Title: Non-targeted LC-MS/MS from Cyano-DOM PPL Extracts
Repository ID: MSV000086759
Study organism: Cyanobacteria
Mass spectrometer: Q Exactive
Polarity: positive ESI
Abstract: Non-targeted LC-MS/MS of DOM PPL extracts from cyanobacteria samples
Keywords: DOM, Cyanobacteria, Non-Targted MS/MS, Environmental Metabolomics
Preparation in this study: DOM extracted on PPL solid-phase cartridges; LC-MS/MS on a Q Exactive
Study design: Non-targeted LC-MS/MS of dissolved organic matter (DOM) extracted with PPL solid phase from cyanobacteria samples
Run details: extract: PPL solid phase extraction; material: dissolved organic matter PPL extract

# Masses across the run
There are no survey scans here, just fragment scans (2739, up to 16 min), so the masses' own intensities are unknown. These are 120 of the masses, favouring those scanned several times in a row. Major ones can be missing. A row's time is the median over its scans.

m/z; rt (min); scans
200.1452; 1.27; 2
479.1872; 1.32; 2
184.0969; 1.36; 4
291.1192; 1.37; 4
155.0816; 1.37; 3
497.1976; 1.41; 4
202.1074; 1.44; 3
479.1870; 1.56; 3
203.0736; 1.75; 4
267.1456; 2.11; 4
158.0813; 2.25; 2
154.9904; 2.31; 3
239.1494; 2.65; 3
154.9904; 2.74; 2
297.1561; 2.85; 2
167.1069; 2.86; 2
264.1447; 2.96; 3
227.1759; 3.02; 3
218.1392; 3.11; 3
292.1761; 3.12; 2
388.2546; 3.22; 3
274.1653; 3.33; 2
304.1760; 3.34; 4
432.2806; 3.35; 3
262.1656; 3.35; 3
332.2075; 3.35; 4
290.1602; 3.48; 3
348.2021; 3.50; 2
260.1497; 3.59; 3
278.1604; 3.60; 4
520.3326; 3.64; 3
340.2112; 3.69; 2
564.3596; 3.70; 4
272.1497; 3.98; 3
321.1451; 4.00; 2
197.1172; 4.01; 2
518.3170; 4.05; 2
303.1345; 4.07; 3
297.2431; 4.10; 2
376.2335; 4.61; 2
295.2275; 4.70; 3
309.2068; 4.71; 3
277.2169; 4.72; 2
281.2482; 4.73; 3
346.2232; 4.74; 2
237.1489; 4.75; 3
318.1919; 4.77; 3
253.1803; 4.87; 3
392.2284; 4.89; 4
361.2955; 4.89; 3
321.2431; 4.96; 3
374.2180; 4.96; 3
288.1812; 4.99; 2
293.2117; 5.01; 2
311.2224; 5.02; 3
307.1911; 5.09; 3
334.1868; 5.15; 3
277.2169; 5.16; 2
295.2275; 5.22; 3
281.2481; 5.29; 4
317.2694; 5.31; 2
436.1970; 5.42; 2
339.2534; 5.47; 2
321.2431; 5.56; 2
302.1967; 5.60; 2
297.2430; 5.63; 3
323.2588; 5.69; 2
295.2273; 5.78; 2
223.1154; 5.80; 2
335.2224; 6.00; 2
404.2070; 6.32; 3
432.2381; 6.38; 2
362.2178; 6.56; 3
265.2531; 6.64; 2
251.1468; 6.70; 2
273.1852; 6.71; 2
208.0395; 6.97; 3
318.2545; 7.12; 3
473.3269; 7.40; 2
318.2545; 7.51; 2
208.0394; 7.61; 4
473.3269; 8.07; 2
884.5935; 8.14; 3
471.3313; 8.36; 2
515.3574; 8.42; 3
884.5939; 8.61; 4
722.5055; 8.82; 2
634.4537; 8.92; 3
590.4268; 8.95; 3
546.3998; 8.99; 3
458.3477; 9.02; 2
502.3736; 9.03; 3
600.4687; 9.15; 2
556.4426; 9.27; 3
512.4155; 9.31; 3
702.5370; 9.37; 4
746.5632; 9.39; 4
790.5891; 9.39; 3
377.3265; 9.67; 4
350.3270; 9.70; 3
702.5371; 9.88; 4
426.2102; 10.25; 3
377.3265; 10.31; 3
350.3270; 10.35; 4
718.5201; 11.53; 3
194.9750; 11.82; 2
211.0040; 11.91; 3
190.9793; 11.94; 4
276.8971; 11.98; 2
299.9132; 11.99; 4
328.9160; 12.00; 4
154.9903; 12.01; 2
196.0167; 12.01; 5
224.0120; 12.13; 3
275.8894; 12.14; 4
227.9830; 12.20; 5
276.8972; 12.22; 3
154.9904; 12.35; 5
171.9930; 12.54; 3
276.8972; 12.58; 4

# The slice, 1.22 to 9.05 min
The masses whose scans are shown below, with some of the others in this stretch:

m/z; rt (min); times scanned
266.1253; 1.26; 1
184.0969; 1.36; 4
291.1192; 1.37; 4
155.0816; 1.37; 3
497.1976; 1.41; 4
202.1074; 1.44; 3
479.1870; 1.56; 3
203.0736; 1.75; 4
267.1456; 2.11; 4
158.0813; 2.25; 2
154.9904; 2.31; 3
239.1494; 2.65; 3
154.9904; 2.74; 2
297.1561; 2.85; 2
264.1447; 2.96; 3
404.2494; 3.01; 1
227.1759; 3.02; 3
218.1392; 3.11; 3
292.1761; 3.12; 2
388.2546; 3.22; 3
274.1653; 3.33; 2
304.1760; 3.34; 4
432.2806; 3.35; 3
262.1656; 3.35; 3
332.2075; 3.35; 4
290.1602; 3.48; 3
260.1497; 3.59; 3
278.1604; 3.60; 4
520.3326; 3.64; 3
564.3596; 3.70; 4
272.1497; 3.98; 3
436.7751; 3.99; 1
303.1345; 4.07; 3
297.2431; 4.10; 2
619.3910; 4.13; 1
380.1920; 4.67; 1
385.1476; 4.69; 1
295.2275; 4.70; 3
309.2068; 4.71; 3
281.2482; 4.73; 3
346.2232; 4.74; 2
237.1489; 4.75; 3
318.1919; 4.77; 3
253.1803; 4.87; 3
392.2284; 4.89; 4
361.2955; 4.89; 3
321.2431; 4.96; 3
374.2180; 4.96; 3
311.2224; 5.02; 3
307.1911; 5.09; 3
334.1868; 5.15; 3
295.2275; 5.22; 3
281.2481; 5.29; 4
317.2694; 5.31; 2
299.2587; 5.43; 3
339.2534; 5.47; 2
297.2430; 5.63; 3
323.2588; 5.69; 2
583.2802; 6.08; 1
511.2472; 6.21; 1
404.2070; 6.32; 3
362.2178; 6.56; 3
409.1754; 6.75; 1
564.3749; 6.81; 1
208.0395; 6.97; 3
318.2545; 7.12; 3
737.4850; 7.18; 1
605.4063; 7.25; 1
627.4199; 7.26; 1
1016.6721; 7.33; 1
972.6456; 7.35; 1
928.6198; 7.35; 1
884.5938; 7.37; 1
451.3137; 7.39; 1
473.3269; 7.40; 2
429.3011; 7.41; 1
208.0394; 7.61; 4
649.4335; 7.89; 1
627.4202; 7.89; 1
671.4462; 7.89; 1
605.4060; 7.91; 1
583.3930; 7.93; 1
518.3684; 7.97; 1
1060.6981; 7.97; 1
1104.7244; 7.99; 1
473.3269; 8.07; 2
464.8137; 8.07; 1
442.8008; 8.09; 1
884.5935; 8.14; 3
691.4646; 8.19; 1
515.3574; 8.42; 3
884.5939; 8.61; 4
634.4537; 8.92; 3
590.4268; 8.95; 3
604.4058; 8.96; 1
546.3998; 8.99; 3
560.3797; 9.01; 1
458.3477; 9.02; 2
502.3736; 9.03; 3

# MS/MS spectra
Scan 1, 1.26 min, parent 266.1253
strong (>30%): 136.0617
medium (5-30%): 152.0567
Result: Ion C11H16N5O3+, likely [M+H]+ of C11H15N5O3; structure open.
Peaks: 152.0567 = C5H6N5O+; 136.0617 = C5H6N5+
Possible structures for C11H15N5O3 [M+H]+ (probability): aristeromycin, Nc1ncnc2c1ncn2C1CC(CO)C(O)C1O: 0.28; Nc1ncnc2c1ncn2C1OC(CO)CC1CO: 0.04; Nc1ncnc2c1ncn2C1CC(CO)C(CO)O1: 0.03; other: 0.65

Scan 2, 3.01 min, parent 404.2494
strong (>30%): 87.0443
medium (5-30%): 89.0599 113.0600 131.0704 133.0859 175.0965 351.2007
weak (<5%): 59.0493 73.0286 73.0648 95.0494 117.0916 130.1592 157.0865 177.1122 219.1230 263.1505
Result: Tentative composition C16H38NO10+. Another ion of the same compound would help confirm this.
Peaks: 351.2007 = C16H31O8+ (loss of 2 H2O + NH3); 175.0965 = C8H15O4+; 131.0704 = C6H11O3+; 130.1592 = C8H20N+; 113.0600 = C6H9O2+; 89.0599 = C4H9O2+; 87.0443 = C4H7O2+; 73.0286 = C3H5O2+

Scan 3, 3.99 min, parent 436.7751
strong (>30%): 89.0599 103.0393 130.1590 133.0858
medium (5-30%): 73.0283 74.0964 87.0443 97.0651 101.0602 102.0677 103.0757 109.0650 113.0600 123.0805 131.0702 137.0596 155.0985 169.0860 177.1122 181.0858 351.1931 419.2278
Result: Fragments with one fitting formula: 130.1590 C8H20N+, 123.0805 C8H11O+, 113.0600 C6H9O2+, 109.0650 C7H9O+, 103.0757 C5H11O2+, 103.0393 C4H7O3+, 101.0602 C5H9O2+, 97.0651 C6H9O+, 89.0599 C4H9O2+, 87.0443 C4H7O2+, 74.0964 C4H12N+, 73.0283 C3H5O2+. No confident formula. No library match.

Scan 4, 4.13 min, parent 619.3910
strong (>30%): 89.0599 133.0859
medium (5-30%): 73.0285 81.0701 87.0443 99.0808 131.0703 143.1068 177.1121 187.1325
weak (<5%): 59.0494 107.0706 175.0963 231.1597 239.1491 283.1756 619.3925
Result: Tentative composition C28H59O14+.
Peaks: 619.3925 = C28H59O14+ (precursor); 187.1325 = C10H19O3+; 177.1121 = C8H17O4+; 143.1068 = C8H15O2+; 131.0703 = C6H11O3+; 99.0808 = C6H11O+; 89.0599 = C4H9O2+; 87.0443 = C4H7O2+; 81.0701 = C6H9+; 73.0285 = C3H5O2+

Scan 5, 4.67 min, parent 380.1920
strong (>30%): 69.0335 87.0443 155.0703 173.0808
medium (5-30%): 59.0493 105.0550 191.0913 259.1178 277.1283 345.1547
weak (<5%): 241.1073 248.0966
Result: Likely CC(O)CC(=O)OC(C)CC(=O)OC(C)CC(=O)OC(C)CC(=O)O (C16H26O9, [M+NH4]+). Likely class: Carboxylic acids and derivatives.
Peaks: 345.1547 = C16H25O8+ (loss of H2O + NH3); 277.1283 = C12H21O7+; 259.1178 = C12H19O6+; 191.0913 = C8H15O5+; 173.0808 = C8H13O4+; 155.0703 = C8H11O3+; 105.0550 = C4H9O3+; 87.0443 = C4H7O2+; 69.0335 = C4H5O+; 59.0493 = C3H7O+
Possible structures for C16H26O9 [M+NH4]+ (probability): CC(O)CC(=O)OC(C)CC(=O)OC(C)CC(=O)OC(C)CC(=O)O: 0.78; other: 0.22

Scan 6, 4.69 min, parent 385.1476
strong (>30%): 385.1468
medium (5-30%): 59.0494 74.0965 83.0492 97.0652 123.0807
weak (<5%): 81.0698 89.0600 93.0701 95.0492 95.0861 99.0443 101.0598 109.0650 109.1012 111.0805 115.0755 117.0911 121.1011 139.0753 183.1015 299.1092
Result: Appears at about the same time as scan 5, and together they fit one molecule, C16H26O9, as [M+NH4]+ there and [M+Na]+ here. [M+Na]+ of C16H26O9; best candidate, uncertain: CC(O)CC(=O)OC(C)CC(=O)OC(C)CC(=O)OC(C)CC(=O)O. Another ion of the same compound would help confirm this.
Peaks: 385.1468 = C16H26NaO9+ (precursor); 299.1092 = C12H20NaO7+ (loss of C4H6O2); 183.1015 = C10H15O3+; 139.0753 = C8H11O2+; 123.0807 = C8H11O+; 121.1011 = C9H13+; 117.0911 = C6H13O2+; 115.0755 = C6H11O2+; 111.0805 = C7H11O+; 109.1012 = C8H13+; 109.0650 = C7H9O+; 101.0598 = C5H9O2+; 99.0443 = C5H7O2+; 97.0652 = C6H9O+; 95.0861 = C7H11+; 95.0492 = C6H7O+; 93.0701 = C7H9+; 89.0600 = C4H9O2+; 83.0492 = C5H7O+; 81.0698 = C6H9+; 59.0494 = C3H7O+

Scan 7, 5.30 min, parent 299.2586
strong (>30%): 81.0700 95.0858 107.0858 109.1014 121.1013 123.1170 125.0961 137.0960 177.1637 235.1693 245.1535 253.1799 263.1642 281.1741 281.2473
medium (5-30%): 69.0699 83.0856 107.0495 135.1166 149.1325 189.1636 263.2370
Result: Composition C18H35O3+; not identified further.
Peaks: 281.2473 = C18H33O2+ (loss of H2O); 263.2370 = C18H31O+ (loss of 2 H2O); 149.1325 = C11H17+; 137.0960 = C9H13O+; 135.1166 = C10H15+; 125.0961 = C8H13O+; 123.1170 = C9H15+; 121.1013 = C9H13+; 109.1014 = C8H13+; 107.0858 = C8H11+; 107.0495 = C7H7O+; 95.0858 = C7H11+; 83.0856 = C6H11+; 81.0700 = C6H9+; 69.0699 = C5H9+

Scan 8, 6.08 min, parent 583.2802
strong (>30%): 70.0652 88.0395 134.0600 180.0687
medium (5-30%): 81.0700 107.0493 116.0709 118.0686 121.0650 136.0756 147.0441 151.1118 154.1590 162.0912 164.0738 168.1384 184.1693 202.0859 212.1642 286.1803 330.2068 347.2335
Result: Fragments with one fitting formula: 154.1590 C10H20N+, 151.1118 C10H15O+, 121.0650 C8H9O+, 116.0709 C5H10NO2+, 107.0493 C7H7O+, 88.0395 C3H6NO2+, 81.0700 C6H9+, 70.0652 C4H8N+. Ranked ion formulas (unconfirmed): C27H43N4O8S+, score 0.09. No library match.

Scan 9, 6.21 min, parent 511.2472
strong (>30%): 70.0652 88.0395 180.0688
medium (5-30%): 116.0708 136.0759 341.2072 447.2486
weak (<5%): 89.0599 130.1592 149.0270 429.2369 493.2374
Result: Ranked ion formulas (unconfirmed): C25H39N2O7S+, score 0.56; C28H35N2O7+, score 0.18. If right, neutral C25H38N2O7S, [M+H]+. Assuming C25H39N2O7S+: fragments: 447.2486 C24H35N2O6+, 341.2072 C17H29N2O5+, 180.0688 C6H14NO3S+, 149.0270 C5H9O3S+, 136.0759 C8H10NO+, 116.0708 C5H10NO2+, 88.0395 C3H6NO2+, 70.0652 C4H8N+. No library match.

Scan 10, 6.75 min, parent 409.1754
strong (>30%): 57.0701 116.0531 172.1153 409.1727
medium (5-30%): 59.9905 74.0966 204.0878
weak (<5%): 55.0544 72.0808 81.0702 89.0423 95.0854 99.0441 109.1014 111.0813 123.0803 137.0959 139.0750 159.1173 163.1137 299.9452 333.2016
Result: Tentative composition C21H26N2NaO5+. Another ion of the same compound would help confirm this. Some main peaks are unassigned, so the spectrum may be mixed.

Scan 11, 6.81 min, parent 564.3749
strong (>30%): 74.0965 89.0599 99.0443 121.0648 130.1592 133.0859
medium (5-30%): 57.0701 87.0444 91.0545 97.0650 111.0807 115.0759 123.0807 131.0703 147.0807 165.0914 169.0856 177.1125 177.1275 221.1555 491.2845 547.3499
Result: Tentative composition C28H54NO10+.
Peaks: 547.3499 = C28H51O10+ (loss of NH3); 491.2845 = C24H43O10+ (loss of C4H11N); 177.1275 = C12H17O+; 177.1125 = C8H17O4+; 169.0856 = C9H13O3+; 165.0914 = C10H13O2+; 147.0807 = C10H11O+; 131.0703 = C6H11O3+; 123.0807 = C8H11O+; 121.0648 = C8H9O+; 115.0759 = C6H11O2+; 111.0807 = C7H11O+; 99.0443 = C5H7O2+; 97.0650 = C6H9O+; 91.0545 = C7H7+; 89.0599 = C4H9O2+; 87.0444 = C4H7O2+; 57.0701 = C4H9+

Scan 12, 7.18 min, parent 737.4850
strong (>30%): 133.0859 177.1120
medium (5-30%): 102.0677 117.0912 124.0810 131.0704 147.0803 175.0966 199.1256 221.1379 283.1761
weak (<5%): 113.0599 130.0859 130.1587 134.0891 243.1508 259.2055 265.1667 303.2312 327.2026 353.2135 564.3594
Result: Fragments with one fitting formula: 131.0704 C6H11O3+, 117.0912 C6H13O2+. No confident formula. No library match.

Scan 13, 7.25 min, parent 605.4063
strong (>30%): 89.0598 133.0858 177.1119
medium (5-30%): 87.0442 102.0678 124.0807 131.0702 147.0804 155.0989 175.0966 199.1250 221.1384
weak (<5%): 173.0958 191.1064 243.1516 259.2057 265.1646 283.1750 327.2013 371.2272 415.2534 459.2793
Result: Fragments with one fitting formula: 89.0598 C4H9O2+, 87.0442 C4H7O2+. No confident formula. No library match.

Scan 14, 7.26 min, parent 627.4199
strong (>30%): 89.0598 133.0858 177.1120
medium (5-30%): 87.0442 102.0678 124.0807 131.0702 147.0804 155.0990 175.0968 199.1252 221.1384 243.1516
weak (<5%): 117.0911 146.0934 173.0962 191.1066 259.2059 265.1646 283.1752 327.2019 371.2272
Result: Fragments with one fitting formula: 89.0598 C4H9O2+, 87.0442 C4H7O2+. No confident formula. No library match.

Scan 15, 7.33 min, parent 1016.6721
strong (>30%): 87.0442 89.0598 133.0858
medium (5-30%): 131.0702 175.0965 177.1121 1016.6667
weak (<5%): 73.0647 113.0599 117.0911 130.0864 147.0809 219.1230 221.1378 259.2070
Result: Ion C50H98NO19+, likely [M+NH4]+ of C50H94O19; structure open.
Peaks: 1016.6667 = C50H98NO19+ (precursor); 221.1378 = C10H21O5+; 219.1230 = C10H19O5+; 177.1121 = C8H17O4+; 175.0965 = C8H15O4+; 131.0702 = C6H11O3+; 89.0598 = C4H9O2+; 87.0442 = C4H7O2+
Possible structures for C50H94O19 [M+NH4]+ (probability): CC(C)(C)CC(C)(C)c1ccc(OCCOCCOCCOCCOCCOCCOCCOCCOCCOCCOCCOCCOCCOCCOCCOCCOCCOCCO)cc1: 0.48; CCCCCCCCc1ccc(OCCOCCOCCOCCOCCOCCOCCOCCOCCOCCOCCOCCOCCOCCOCCOCCOCCOCCO)cc1: 0.21; other: 0.31

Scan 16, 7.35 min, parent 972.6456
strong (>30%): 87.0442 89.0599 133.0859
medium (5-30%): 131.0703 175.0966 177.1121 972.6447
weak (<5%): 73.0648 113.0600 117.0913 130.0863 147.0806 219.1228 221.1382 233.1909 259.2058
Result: Tentative composition C48H94NO18+.
Peaks: 972.6447 = C48H94NO18+ (precursor); 221.1382 = C10H21O5+; 177.1121 = C8H17O4+; 175.0966 = C8H15O4+; 131.0703 = C6H11O3+; 89.0599 = C4H9O2+; 87.0442 = C4H7O2+

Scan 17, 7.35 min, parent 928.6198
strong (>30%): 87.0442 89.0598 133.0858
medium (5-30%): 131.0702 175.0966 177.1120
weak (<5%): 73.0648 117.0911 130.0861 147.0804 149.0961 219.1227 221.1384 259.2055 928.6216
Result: Ion C46H90NO17+, likely [M+NH4]+ of C46H86O17; structure open.
Peaks: 928.6216 = C46H90NO17+ (precursor); 177.1120 = C8H17O4+; 175.0966 = C8H15O4+; 131.0702 = C6H11O3+; 89.0598 = C4H9O2+; 87.0442 = C4H7O2+
Possible structures for C46H86O17 [M+NH4]+ (probability): CC(C)(C)CC(C)(C)c1ccc(OCCOCCOCCOCCOCCOCCOCCOCCOCCOCCOCCOCCOCCOCCOCCOCCO)cc1: 0.41; CCCCCCCCc1ccc(OCCOCCOCCOCCOCCOCCOCCOCCOCCOCCOCCOCCOCCOCCOCCOCCO)cc1: 0.06; other: 0.53

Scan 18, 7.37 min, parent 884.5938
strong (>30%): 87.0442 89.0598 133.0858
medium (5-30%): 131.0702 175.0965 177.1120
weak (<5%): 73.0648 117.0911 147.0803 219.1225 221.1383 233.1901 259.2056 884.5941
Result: Tentative composition C44H86NO16+.
Peaks: 884.5941 = C44H86NO16+ (precursor); 221.1383 = C10H21O5+; 177.1120 = C8H17O4+; 175.0965 = C8H15O4+; 131.0702 = C6H11O3+; 89.0598 = C4H9O2+; 87.0442 = C4H7O2+
Possible structures for C44H82O16 [M+NH4]+ (probability): CC(C)(C)CC(C)(C)c1ccc(OCCOCCOCCOCCOCCOCCOCCOCCOCCOCCOCCOCCOCCOCCOCCO)cc1: 0.43; other: 0.57

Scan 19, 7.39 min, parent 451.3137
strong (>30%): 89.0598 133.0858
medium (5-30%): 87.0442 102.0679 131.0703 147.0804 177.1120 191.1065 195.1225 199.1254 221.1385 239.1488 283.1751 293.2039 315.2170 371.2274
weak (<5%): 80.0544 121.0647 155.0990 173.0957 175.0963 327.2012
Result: Fragments with one fitting formula: 131.0703 C6H11O3+, 89.0598 C4H9O2+, 87.0442 C4H7O2+. Ranked ion formulas (unconfirmed): C20H43N4O7+, score 0.10. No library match.

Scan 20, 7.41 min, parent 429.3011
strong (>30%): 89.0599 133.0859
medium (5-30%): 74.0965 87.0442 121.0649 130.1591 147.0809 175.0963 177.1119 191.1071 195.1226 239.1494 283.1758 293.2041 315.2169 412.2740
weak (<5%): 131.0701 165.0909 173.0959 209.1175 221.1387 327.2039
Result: Fragments with one fitting formula: 130.1591 C8H20N+, 121.0649 C8H9O+, 89.0599 C4H9O2+, 87.0442 C4H7O2+, 74.0965 C4H12N+. No confident formula. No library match.

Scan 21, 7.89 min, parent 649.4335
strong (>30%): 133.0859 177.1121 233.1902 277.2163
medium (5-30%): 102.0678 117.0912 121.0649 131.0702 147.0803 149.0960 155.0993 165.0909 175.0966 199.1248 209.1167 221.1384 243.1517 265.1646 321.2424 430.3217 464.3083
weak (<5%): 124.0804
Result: Fragments with one fitting formula: 121.0649 C8H9O+, 117.0912 C6H13O2+. No confident formula. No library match.

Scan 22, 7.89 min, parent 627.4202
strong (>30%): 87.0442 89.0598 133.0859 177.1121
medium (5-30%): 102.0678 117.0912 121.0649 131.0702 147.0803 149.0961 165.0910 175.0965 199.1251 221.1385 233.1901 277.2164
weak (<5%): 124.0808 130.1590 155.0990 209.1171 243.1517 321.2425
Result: Fragments with one fitting formula: 149.0961 C10H13O+, 121.0649 C8H9O+, 117.0912 C6H13O2+, 89.0598 C4H9O2+, 87.0442 C4H7O2+. No confident formula. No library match.

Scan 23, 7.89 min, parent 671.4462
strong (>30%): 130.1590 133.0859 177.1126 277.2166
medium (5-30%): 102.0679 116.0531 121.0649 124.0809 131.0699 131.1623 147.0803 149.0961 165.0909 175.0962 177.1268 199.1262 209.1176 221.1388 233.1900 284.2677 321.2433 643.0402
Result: Fragments with one fitting formula: 149.0961 C10H13O+, 130.1590 C8H20N+, 121.0649 C8H9O+. Ranked ion formulas (unconfirmed): C39H63N2O5S+, score 0.14. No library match.

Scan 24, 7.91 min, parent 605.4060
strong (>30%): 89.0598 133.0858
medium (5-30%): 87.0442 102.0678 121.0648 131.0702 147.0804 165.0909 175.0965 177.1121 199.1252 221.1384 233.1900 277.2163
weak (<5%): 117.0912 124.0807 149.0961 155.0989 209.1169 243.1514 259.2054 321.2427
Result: Ranked ion formulas (unconfirmed): C35H57O8+, score 0.82. If right, neutral C35H56O8, [M+H]+. Assuming C35H57O8+: peaks explained: 277.2163 C18H29O2+, 233.1900 C16H25O+, 175.0965 C8H15O4+, 165.0909 C10H13O2+, 147.0804 C10H11O+, 131.0702 C6H11O3+, 121.0648 C8H9O+, 117.0912 C6H13O2+, 87.0442 C4H7O2+. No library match.

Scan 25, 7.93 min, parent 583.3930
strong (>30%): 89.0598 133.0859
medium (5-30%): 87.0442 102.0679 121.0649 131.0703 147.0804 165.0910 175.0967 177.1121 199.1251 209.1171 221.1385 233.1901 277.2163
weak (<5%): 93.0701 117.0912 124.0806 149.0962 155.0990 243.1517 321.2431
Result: Fragments with one fitting formula: 131.0703 C6H11O3+, 121.0649 C8H9O+, 89.0598 C4H9O2+, 87.0442 C4H7O2+. No confident formula. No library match.

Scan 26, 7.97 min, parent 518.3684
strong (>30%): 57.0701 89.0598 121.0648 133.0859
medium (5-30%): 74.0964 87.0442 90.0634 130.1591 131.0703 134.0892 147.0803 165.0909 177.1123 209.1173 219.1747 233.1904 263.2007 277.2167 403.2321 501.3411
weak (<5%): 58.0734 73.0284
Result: Tentative composition C27H52NO8+. This spectrum alone may not be enough to confirm it.
Peaks: 501.3411 = C27H49O8+ (loss of NH3); 403.2321 = C20H35O8+; 277.2167 = C18H29O2+; 263.2007 = C17H27O2+; 233.1904 = C16H25O+; 219.1747 = C15H23O+; 209.1173 = C12H17O3+; 165.0909 = C10H13O2+; 147.0803 = C10H11O+; 131.0703 = C6H11O3+; 121.0648 = C8H9O+; 87.0442 = C4H7O2+; 73.0284 = C3H5O2+; 57.0701 = C4H9+

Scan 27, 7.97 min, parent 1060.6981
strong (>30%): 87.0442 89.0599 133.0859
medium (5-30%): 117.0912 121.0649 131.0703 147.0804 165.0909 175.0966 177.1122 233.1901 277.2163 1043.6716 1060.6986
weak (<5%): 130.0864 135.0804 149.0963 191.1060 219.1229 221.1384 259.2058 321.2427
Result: Tentatively CC(C)(C)CC(C)(C)c1ccc(OCCOCCOCCOCCOCCOCCOCCOCCOCCOCCOCCOCCOCCOCCOCCOCCOCCOCCOCCO)cc1 or a related isomer (C52H98O20, [M+NH4]+).
Peaks: 1060.6986 = C52H102NO20+ (precursor); 1043.6716 = C52H99O20+ (loss of NH3); 321.2427 = C20H33O3+; 277.2163 = C18H29O2+; 233.1901 = C16H25O+; 177.1122 = C8H17O4+; 175.0966 = C8H15O4+; 165.0909 = C10H13O2+; 149.0963 = C10H13O+; 147.0804 = C10H11O+; 131.0703 = C6H11O3+; 121.0649 = C8H9O+; 117.0912 = C6H13O2+; 89.0599 = C4H9O2+; 87.0442 = C4H7O2+
Possible structures for C52H98O20 [M+NH4]+ (probability): CC(C)(C)CC(C)(C)c1ccc(OCCOCCOCCOCCOCCOCCOCCOCCOCCOCCOCCOCCOCCOCCOCCOCCOCCOCCOCCO)cc1: 0.42; CCCCCCCCc1ccc(OCCOCCOCCOCCOCCOCCOCCOCCOCCOCCOCCOCCOCCOCCOCCOCCOCCOCCOCCO)cc1: 0.11; other: 0.47

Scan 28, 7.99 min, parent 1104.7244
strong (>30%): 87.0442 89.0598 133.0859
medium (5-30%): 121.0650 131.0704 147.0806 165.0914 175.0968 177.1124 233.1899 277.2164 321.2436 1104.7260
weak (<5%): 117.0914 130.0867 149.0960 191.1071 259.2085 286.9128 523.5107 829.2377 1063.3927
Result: Tentatively CC(C)(C)CC(C)(C)c1ccc(OCCOCCOCCOCCOCCOCCOCCOCCOCCOCCOCCOCCOCCOCCOCCOCCOCCOCCOCCOCCO)cc1 or a related isomer (C54H102O21, [M+NH4]+).
Peaks: 1104.7260 = C54H106NO21+ (precursor); 321.2436 = C20H33O3+; 277.2164 = C18H29O2+; 233.1899 = C16H25O+; 191.1071 = C12H15O2+; 177.1124 = C8H17O4+; 175.0968 = C8H15O4+; 165.0914 = C10H13O2+; 149.0960 = C10H13O+; 147.0806 = C10H11O+; 131.0704 = C6H11O3+; 121.0650 = C8H9O+; 89.0598 = C4H9O2+; 87.0442 = C4H7O2+
Possible structures for C54H102O21 [M+NH4]+ (probability): CC(C)(C)CC(C)(C)c1ccc(OCCOCCOCCOCCOCCOCCOCCOCCOCCOCCOCCOCCOCCOCCOCCOCCOCCOCCOCCOCCO)cc1: 0.32; CCCCCCCCc1ccc(OCCOCCOCCOCCOCCOCCOCCOCCOCCOCCOCCOCCOCCOCCOCCOCCOCCOCCOCCOCCO)cc1: 0.06; other: 0.62

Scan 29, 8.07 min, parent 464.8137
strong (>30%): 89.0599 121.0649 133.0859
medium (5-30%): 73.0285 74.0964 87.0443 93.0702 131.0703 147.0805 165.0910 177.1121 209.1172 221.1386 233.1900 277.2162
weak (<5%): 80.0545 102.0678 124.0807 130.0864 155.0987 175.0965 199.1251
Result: Fragments with one fitting formula: 131.0703 C6H11O3+, 121.0649 C8H9O+, 93.0702 C7H9+, 89.0599 C4H9O2+, 87.0443 C4H7O2+, 74.0964 C4H12N+, 73.0285 C3H5O2+. No confident formula. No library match.

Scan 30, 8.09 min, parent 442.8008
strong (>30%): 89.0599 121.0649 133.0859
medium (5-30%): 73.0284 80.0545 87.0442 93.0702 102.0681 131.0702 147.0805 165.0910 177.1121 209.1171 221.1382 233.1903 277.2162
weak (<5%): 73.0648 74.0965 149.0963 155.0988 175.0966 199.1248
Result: Fragments with one fitting formula: 121.0649 C8H9O+, 93.0702 C7H9+, 89.0599 C4H9O2+, 87.0442 C4H7O2+, 73.0284 C3H5O2+. No confident formula. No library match.

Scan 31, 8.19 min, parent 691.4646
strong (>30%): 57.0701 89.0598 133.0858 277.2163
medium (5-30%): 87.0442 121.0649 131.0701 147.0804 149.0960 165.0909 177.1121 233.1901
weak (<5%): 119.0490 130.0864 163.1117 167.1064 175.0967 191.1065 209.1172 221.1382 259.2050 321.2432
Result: [M+H]+ of C36H66O12; best candidate, uncertain: Octoxynol-11, CC(C)(C)CC(C)(C)c1ccc(OCCOCCOCCOCCOCCOCCOCCOCCOCCOCCOCCO)cc1.
Peaks: 277.2163 = C18H29O2+; 233.1901 = C16H25O+; 177.1121 = C8H17O4+; 175.0967 = C8H15O4+; 165.0909 = C10H13O2+; 149.0960 = C10H13O+; 147.0804 = C10H11O+; 131.0701 = C6H11O3+; 121.0649 = C8H9O+; 89.0598 = C4H9O2+; 87.0442 = C4H7O2+; 57.0701 = C4H9+
Possible structures for C36H66O12 [M+H]+ (probability): Octoxynol-11, CC(C)(C)CC(C)(C)c1ccc(OCCOCCOCCOCCOCCOCCOCCOCCOCCOCCOCCO)cc1: 0.53; CCCCCCCCc1ccc(OCCOCCOCCOCCOCCOCCOCCOCCOCCOCCOCCO)cc1: 0.05; other: 0.42

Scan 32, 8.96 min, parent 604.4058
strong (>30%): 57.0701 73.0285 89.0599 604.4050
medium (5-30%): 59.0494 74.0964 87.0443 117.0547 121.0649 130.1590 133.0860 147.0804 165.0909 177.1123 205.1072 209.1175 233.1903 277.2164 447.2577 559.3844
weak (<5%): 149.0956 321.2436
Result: Ion C31H58NO10+, likely [M+NH4]+ of C31H54O10; structure open.
Peaks: 604.4050 = C31H58NO10+ (precursor); 559.3844 = C30H55O9+ (loss of CH3NO); 447.2577 = C22H39O9+; 321.2436 = C20H33O3+; 277.2164 = C18H29O2+; 233.1903 = C16H25O+; 209.1175 = C12H17O3+; 205.1072 = C9H17O5+; 177.1123 = C8H17O4+; 165.0909 = C10H13O2+; 147.0804 = C10H11O+; 121.0649 = C8H9O+; 117.0547 = C5H9O3+; 89.0599 = C4H9O2+; 87.0443 = C4H7O2+; 73.0285 = C3H5O2+; 59.0494 = C3H7O+; 57.0701 = C4H9+
Possible structures for C31H54O10 [M+NH4]+ (probability): CC(C)(C)CC(C)(C)c1ccc(OCCOCCOCCOCCOCCOCCOCCOCCOC=O)cc1 (in silico): 0.17; other: 0.83

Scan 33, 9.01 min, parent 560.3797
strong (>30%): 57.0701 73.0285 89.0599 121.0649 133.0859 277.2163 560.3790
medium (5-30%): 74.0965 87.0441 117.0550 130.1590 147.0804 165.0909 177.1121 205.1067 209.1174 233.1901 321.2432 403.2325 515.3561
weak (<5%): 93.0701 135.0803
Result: Ion C29H54NO9+, likely [M+NH4]+ of C29H50O9; structure open.
Peaks: 560.3790 = C29H54NO9+ (precursor); 515.3561 = C28H51O8+ (loss of CH3NO); 403.2325 = C20H35O8+; 321.2432 = C20H33O3+; 277.2163 = C18H29O2+; 233.1901 = C16H25O+; 209.1174 = C12H17O3+; 205.1067 = C9H17O5+; 177.1121 = C8H17O4+; 165.0909 = C10H13O2+; 147.0804 = C10H11O+; 121.0649 = C8H9O+; 117.0550 = C5H9O3+; 89.0599 = C4H9O2+; 87.0441 = C4H7O2+; 73.0285 = C3H5O2+; 57.0701 = C4H9+
Possible structures for C29H50O9 [M+NH4]+ (probability): CC(C)(C)CC(C)(C)c1ccc(OCCOCCOCCOCCOCCOCCOCCOC=O)cc1 (in silico): 0.16; other: 0.84

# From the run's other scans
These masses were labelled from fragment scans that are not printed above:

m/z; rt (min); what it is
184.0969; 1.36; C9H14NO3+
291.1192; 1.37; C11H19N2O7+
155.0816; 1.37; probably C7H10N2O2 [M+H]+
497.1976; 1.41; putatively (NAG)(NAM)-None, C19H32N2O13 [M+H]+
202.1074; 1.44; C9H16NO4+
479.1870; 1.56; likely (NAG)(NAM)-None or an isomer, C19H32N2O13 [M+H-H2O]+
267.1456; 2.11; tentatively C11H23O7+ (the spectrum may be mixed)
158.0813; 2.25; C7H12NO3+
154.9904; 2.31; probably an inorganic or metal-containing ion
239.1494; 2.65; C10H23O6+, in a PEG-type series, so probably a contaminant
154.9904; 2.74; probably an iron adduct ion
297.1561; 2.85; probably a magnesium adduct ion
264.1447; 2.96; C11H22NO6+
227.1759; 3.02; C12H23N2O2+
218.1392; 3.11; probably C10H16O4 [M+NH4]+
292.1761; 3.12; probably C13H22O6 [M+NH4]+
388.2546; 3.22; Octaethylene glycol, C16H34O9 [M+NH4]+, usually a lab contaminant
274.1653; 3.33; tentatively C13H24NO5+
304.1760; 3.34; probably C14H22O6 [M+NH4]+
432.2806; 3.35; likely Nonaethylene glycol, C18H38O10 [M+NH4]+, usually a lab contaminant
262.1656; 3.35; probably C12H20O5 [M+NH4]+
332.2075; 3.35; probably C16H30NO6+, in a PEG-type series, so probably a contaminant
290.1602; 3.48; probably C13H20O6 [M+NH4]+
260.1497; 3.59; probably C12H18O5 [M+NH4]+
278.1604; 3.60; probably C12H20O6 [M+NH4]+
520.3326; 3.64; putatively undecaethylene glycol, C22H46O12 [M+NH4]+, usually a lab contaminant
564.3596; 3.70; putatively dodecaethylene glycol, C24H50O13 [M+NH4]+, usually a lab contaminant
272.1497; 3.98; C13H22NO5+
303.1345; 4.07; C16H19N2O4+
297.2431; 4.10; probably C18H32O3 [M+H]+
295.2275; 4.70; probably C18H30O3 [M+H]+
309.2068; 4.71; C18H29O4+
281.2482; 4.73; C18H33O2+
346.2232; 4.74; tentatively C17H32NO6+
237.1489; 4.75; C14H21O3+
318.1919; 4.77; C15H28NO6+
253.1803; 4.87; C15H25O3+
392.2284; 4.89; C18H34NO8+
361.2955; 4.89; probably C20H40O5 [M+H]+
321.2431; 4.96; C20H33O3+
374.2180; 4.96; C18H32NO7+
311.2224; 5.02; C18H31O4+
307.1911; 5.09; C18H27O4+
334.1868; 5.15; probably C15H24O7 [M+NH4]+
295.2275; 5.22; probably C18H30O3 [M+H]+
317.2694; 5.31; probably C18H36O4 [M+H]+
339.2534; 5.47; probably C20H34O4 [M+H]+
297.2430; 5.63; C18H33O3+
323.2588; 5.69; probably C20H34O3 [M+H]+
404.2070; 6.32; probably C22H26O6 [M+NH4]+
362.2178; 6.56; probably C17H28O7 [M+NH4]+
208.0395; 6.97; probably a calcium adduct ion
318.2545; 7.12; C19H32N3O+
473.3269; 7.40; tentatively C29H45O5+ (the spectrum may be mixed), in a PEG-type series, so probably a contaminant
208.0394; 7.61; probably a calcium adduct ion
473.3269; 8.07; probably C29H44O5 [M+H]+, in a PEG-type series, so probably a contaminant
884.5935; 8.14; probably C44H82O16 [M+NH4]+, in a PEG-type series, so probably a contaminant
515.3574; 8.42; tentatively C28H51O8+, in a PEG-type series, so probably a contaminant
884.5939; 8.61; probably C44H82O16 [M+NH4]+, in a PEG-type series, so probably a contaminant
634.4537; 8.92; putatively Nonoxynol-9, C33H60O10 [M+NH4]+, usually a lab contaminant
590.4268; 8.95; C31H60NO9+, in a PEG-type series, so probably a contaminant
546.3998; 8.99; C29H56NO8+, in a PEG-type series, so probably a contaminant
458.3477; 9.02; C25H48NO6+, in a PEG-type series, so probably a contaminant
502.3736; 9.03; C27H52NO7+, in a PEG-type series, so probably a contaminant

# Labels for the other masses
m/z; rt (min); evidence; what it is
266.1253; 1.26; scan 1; probably C11H15N5O3 [M+H]+
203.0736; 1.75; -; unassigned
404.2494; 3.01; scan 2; tentatively C16H38NO10+
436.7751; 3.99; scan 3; unassigned
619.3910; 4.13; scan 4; tentatively C28H59O14+
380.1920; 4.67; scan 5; likely CC(O)CC(=O)OC(C)CC(=O)OC(C)CC(=O)OC(C)CC(=O)O, C16H26O9 [M+NH4]+
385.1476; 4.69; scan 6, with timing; probably [M+Na]+ of the molecule that gives 380.1920 (C16H26O9)
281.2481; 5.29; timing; probably [M+H-2H2O]+ of the molecule that gives 317.2694 (C18H36O4)
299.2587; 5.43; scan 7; C18H35O3+
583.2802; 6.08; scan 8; unassigned
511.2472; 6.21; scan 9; unassigned
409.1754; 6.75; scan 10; tentatively C21H26N2NaO5+ (the spectrum may be mixed)
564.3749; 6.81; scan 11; tentatively C28H54NO10+
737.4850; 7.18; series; probably an ethoxylated polymer, one of a series 44.026 Da apart in neutral mass
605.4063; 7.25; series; probably an ethoxylated polymer, one of a series 44.026 Da apart in neutral mass
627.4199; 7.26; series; probably an ethoxylated polymer, one of a series 44.026 Da apart in neutral mass
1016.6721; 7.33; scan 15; probably C50H94O19 [M+NH4]+
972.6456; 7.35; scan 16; tentatively C48H94NO18+
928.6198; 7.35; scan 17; probably C46H86O17 [M+NH4]+
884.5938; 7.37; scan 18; tentatively C44H86NO16+
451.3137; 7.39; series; probably an ethoxylated polymer, one of a series 44.026 Da apart in neutral mass
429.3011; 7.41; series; probably an ethoxylated polymer, one of a series 44.026 Da apart in neutral mass
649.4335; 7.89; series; probably an ethoxylated polymer, one of a series 44.026 Da apart in neutral mass
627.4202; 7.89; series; probably an ethoxylated polymer, one of a series 44.026 Da apart in neutral mass
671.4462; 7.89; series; probably an ethoxylated polymer, one of a series 44.026 Da apart in neutral mass
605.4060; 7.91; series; probably an ethoxylated polymer, one of a series 44.026 Da apart in neutral mass
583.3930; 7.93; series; probably an ethoxylated polymer, one of a series 44.026 Da apart in neutral mass
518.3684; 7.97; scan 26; tentatively C27H52NO8+
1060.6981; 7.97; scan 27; tentatively CC(C)(C)CC(C)(C)c1ccc(OCCOCCOCCOCCOCCOCCOCCOCCOCCOCCOCCOCCOCCOCCOCCOCCOCCOCCOCCO)cc1 or an isomer, C52H98O20 [M+NH4]+, usually a lab contaminant
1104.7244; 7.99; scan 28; tentatively CC(C)(C)CC(C)(C)c1ccc(OCCOCCOCCOCCOCCOCCOCCOCCOCCOCCOCCOCCOCCOCCOCCOCCOCCOCCOCCOCCO)cc1 or an isomer, C54H102O21 [M+NH4]+, usually a lab contaminant
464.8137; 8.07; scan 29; unassigned
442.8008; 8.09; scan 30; unassigned
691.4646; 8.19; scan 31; tentatively Octoxynol-11, C36H66O12 [M+H]+, usually a lab contaminant
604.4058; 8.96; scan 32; probably C31H54O10 [M+NH4]+
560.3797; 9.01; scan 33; probably C29H50O9 [M+NH4]+

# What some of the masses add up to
- At 4.67 min, 2 masses probably come from one molecule, likely CC(O)CC(=O)OC(C)CC(=O)OC(C)CC(=O)OC(C)CC(=O)O (C16H26O9): 380.1920 [M+NH4]+ and 385.1476 [M+Na]+.
- At 5.31 min, 2 masses probably come from one molecule, C18H36O4: 317.2694 [M+H]+ and 281.2481 [M+H-2H2O]+.